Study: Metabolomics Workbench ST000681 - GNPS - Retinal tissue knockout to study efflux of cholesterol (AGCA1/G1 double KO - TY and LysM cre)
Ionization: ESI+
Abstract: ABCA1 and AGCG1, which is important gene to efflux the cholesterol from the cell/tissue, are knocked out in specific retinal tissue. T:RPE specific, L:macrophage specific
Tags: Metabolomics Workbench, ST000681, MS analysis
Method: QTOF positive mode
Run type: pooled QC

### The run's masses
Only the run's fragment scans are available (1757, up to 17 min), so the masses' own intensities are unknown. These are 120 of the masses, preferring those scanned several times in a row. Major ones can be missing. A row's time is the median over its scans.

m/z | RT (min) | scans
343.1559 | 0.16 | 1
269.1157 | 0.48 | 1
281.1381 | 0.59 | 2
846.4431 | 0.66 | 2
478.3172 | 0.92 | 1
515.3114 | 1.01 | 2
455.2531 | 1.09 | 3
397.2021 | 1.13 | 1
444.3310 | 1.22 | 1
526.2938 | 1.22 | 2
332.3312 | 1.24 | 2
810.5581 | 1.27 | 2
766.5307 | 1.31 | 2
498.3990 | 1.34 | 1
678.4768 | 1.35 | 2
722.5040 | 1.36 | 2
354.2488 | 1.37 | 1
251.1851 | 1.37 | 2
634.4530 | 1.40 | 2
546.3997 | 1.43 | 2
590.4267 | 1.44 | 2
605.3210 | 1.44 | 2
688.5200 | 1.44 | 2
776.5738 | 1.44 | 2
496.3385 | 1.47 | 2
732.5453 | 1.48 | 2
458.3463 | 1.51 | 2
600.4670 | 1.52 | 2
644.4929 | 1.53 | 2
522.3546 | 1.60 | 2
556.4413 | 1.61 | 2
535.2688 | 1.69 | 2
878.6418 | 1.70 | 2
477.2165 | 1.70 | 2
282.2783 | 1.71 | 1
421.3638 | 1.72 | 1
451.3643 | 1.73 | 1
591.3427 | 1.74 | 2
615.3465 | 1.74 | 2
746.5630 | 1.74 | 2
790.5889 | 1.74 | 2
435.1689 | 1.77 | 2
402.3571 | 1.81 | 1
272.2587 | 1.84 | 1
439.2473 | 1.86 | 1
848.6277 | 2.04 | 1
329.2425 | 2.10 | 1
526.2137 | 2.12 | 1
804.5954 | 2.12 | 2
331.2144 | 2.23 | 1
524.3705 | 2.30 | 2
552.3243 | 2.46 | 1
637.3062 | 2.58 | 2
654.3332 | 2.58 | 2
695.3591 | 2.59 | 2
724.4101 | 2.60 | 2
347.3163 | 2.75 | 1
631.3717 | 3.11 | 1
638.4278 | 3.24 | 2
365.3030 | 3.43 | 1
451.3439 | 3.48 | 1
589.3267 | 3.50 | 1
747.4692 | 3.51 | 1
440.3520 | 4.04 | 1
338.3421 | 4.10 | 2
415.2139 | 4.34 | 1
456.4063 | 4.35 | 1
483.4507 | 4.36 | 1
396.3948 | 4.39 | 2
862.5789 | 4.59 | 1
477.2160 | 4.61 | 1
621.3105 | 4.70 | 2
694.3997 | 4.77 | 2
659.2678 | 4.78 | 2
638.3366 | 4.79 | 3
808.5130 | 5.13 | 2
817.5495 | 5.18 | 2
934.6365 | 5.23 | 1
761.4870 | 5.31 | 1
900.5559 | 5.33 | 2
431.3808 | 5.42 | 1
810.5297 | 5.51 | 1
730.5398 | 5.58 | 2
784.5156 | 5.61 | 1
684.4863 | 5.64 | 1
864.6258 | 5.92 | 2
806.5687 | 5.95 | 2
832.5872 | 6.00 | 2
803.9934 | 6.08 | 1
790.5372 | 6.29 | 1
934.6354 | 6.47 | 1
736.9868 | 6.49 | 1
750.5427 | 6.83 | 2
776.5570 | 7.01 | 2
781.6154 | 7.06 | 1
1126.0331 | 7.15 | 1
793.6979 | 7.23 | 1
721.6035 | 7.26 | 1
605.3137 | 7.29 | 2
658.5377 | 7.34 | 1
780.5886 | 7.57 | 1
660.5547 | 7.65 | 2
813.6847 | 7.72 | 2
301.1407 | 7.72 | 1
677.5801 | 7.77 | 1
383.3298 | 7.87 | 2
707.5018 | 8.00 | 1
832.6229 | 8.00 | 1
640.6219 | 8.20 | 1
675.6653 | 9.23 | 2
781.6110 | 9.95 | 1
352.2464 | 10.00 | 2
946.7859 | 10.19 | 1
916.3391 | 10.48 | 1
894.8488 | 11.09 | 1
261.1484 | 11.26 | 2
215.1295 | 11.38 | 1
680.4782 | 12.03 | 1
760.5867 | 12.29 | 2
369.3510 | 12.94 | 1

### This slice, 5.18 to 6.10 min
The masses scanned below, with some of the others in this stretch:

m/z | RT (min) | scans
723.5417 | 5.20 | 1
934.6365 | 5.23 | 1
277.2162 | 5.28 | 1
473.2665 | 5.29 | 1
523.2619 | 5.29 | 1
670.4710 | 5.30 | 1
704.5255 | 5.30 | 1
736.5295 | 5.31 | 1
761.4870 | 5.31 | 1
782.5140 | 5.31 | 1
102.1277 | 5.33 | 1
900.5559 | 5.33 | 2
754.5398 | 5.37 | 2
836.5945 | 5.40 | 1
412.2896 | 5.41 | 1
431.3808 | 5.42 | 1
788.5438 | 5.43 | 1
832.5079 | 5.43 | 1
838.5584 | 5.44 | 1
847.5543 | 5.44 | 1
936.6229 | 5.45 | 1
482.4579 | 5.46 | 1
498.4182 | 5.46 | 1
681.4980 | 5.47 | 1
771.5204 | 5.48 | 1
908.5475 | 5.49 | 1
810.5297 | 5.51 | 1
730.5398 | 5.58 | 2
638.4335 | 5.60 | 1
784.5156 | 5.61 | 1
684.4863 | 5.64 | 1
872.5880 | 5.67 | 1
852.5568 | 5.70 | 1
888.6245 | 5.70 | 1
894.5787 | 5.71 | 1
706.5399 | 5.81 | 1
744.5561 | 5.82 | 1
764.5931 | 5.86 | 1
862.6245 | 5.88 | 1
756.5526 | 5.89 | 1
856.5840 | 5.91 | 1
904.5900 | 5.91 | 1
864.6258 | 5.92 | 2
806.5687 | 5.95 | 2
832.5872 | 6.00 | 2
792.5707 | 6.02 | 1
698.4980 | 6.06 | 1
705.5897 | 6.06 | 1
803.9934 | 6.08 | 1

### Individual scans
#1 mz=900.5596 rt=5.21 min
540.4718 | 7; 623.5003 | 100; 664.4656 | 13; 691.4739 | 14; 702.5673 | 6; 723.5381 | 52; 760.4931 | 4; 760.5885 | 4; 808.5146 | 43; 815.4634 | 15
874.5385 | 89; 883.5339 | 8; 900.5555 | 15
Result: Tentative composition C47H83NO13P+.
Peaks: 900.5555: precursor; 883.5339: C47H80O13P+ loss of NH3; 874.5385: C45H81NO13P+ loss of C2H2; 760.4931: C36H75NO13P+; 723.5381: C42H75O9+; 702.5673: C43H76NO6+

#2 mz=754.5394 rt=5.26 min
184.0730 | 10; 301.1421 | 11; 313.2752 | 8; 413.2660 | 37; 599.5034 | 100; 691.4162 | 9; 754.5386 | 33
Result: Tentative composition C42H77NO8P+. Likely class: Glycerophospholipids.
Peaks: 754.5386: precursor; 599.5034: C39H67O4+; 313.2752: C19H37O3+; 184.0730: C5H15NO4P+
Ranked candidates for C42H76NO8P [M+H]+: CCCCCC=CCC=CCCCCCCCC(=O)OCC(COP(=O)(O)OCCNC)OC(=O)CCCCCCCC=CCC=CCCCCC 0.18; CCCCCC=CCC=CCC=CCCCCC(=O)OC(COC(=O)CCCCCCCC=CCCCCCCCC)COP(=O)(O)OCCNC 0.03; CCCCCC=CCC=CCC=CCCCCC(=O)OC(COC(=O)CCCCCCCCCC=CCCCCCC)COP(=O)(O)OCCNC 0.03; CCC=CCC=CCC=CCC=CCCCCCCC(=O)OC(COC(=O)CCCCCCCCCCCCCCC)COP(=O)(O)OCCNC 0.03; none of these 0.73

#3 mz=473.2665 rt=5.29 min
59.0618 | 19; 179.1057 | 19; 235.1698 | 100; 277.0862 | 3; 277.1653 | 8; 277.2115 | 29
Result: Formula candidates: C23H41N2O6S+, score 0.09.

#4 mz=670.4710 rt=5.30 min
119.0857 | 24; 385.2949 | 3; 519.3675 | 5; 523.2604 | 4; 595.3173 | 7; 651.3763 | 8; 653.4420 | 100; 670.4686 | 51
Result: Ion C40H64NO7+, likely [M+NH4]+ of C40H60O7; structure open.
Peaks: 670.4686: precursor; 653.4420: C40H61O7+ loss of NH3; 519.3675: C31H51O6+; 119.0857: C9H11+

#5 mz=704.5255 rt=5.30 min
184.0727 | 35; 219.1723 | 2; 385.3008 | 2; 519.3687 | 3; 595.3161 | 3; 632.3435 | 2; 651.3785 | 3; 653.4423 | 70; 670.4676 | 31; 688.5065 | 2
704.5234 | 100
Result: Composition C38H75NO8P+; not identified further. This scan alone may not settle the call.

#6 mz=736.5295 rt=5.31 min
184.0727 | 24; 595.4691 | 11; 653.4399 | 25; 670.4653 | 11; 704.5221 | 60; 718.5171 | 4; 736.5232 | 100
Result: Tentative composition C42H75NO7P+.

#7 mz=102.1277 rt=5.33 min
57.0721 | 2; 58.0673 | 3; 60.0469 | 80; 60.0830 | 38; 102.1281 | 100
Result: Tentative composition C6H16N+.

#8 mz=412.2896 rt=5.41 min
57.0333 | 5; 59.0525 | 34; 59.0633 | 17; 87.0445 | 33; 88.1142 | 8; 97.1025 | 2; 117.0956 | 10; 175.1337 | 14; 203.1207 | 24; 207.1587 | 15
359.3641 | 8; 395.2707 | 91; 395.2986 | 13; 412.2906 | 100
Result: Fragments with one fitting formula: 87.0445 C4H7O2+, 57.0333 C3H5O+.

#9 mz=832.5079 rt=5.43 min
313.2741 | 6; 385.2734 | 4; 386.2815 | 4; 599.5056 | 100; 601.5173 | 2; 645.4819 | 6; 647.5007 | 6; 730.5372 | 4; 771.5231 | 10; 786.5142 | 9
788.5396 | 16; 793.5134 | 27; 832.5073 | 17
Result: Probably PS 38:5, C44H76NO10P, as [M+Na]+. Another ion of the same compound would help confirm this.
Peaks: 832.5073: precursor; 313.2741: C19H37O3+

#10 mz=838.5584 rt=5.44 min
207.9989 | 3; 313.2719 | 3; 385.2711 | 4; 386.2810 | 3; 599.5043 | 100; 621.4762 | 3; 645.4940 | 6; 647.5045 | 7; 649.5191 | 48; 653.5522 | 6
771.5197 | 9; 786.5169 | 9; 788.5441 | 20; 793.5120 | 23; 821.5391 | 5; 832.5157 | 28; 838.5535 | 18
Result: Lipid: PG 40:7 (C46H77O10P, [M+NH4]+).
Peaks: 838.5535: precursor; 788.5441: C42H79NO10P+ loss of C4H2; 653.5522: C43H73O4+; 599.5043: C39H67O4+

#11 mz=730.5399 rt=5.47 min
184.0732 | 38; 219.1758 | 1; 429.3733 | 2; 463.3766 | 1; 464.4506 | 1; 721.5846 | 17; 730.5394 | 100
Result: PC 32:2, C40H76NO8P, [M+H]+; phosphatidylcholine by its class-specific fragments.
Peaks: 730.5394: precursor; 429.3733: C29H49O2+; 184.0732: C5H15NO4P+

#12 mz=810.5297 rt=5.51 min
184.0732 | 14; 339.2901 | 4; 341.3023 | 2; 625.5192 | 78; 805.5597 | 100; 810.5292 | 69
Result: Appears at about the same time as scan 9, and together they fit one molecule, C44H76NO10P, as [M+Na]+ there and [M+H]+ here. [M+H]+ of PS 38:5, C44H76NO10P (rule-based lipid annotation). Sum composition; the individual chains are not resolved.
Peaks: 810.5292: precursor; 339.2901: C21H39O3+

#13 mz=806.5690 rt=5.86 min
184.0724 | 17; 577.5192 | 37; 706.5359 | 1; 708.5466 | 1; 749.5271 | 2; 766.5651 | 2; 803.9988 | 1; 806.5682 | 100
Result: Ion C46H81NO8P+, likely [M+H]+ of C46H80NO8P; structure open.
Peaks: 806.5682: precursor; 577.5192: C37H69O4+; 184.0724: C5H15NO4P+

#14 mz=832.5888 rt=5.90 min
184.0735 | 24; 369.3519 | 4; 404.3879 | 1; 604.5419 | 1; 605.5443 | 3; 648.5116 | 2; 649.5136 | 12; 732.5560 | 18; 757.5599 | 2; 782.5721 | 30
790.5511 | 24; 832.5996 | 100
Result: [M+H]+ of PC 40:7, C48H82NO8P (rule-based lipid annotation). Sum composition; the individual chains are not resolved.
Peaks: 790.5511: C46H79O8P+•; 782.5721: C44H81NO8P+ loss of C4H2; 369.3519: C27H45+; 184.0735: C5H15NO4P+

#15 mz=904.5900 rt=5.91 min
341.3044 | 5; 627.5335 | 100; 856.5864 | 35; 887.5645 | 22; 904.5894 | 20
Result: Composition C47H87NO13P+; not identified further.
Peaks: 904.5894: precursor; 887.5645: C47H84O13P+ loss of NH3; 627.5335: C41H71O4+; 341.3044: C21H41O3+

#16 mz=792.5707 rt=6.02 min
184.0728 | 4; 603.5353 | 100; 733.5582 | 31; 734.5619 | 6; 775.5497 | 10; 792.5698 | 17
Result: Composition C42H83NO10P+; not identified further.
Peaks: 792.5698: precursor; 775.5497: C42H80O10P+ loss of NH3; 603.5353: C39H71O4+; 184.0728: C5H15NO4P+

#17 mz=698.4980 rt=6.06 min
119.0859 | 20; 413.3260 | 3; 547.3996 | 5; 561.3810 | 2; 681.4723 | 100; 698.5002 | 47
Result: Tentative composition C42H68NO7+.
Peaks: 698.5002: precursor; 681.4723: C42H65O7+ loss of NH3; 547.3996: C33H55O6+; 119.0859: C9H11+
Ranked candidates for C42H64O7 [M+NH4]+: CCCCCCCCCCCCCCCCCC(=O)OCC(O)C1OC(c2ccc(C)c(C)c2)OC2COC(c3ccc(C)c(C)c3)OC21 0.14; none of these 0.86

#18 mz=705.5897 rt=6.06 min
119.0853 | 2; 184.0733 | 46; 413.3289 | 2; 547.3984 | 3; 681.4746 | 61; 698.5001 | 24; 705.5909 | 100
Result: Lipid: SM 34:0;O2 (C39H81N2O6P, [M+H]+). Only the total of carbons and double bonds is known.
Peaks: 705.5909: precursor; 184.0733: C5H15NO4P+

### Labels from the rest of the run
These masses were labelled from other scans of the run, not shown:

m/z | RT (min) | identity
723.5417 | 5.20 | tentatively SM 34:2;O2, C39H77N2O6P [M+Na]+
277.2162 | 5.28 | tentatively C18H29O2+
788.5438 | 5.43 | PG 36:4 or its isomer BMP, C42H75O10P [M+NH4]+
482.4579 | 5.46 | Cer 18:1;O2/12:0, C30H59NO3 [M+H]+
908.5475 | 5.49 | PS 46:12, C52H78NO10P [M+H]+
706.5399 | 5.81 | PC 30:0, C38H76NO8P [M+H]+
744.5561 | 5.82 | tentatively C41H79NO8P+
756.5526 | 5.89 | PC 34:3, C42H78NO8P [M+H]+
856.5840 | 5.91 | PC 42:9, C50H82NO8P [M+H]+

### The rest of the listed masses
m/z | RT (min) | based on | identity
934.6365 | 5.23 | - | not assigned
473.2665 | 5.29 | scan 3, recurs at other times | not assigned (perhaps background, or a peak's tail)
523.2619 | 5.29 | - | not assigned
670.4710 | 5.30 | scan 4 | probably C40H60O7 [M+NH4]+
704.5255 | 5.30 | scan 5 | probably C38H75NO8P+
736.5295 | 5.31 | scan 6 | tentatively C42H75NO7P+
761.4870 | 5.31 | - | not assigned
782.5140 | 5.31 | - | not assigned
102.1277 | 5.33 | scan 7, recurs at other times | tentatively C6H16N+ (perhaps background, or a peak's tail)
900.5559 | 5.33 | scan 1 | tentatively C47H83NO13P+
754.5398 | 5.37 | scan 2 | tentatively C42H77NO8P+
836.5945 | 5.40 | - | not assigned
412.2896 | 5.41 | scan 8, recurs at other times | not assigned (perhaps background, or a peak's tail)
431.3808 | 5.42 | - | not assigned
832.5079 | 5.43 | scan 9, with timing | probably [M+Na]+ of the molecule that gives 810.5297 (PS 38:5)
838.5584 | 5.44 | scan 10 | PG 40:7 or its isomer BMP, C46H77O10P [M+NH4]+
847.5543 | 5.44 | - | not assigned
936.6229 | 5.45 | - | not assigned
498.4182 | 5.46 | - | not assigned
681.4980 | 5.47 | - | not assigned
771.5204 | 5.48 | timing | probably [M+H]+ of the molecule that gives 788.5438 (PG 36:4 or its isomer BMP)
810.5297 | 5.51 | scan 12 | PS 38:5, C44H76NO10P [M+H]+
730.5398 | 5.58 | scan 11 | PC 32:2, C40H76NO8P [M+H]+
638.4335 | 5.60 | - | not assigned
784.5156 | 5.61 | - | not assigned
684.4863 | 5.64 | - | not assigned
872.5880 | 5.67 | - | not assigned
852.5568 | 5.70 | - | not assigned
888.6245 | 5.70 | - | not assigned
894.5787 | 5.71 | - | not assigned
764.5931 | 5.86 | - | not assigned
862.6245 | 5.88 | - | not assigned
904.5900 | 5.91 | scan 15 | C47H87NO13P+
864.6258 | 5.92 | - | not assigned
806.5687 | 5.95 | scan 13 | probably C46H80NO8P [M+H]+
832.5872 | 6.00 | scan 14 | PC 40:7, C48H82NO8P [M+H]+
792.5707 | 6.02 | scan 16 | C42H83NO10P+
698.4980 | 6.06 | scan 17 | tentatively C42H68NO7+
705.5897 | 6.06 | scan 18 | SM 34:0;O2, C39H81N2O6P [M+H]+
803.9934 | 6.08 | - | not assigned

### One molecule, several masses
- At 5.43 min, 2 masses probably come from one molecule, PG 36:4 or its isomer BMP (C42H75O10P): 788.5438 [M+NH4]+ and 771.5204 [M+H]+.
- At 5.51 min, 2 masses probably come from one molecule, PS 38:5 (C44H76NO10P): 810.5297 [M+H]+ and 832.5079 [M+Na]+.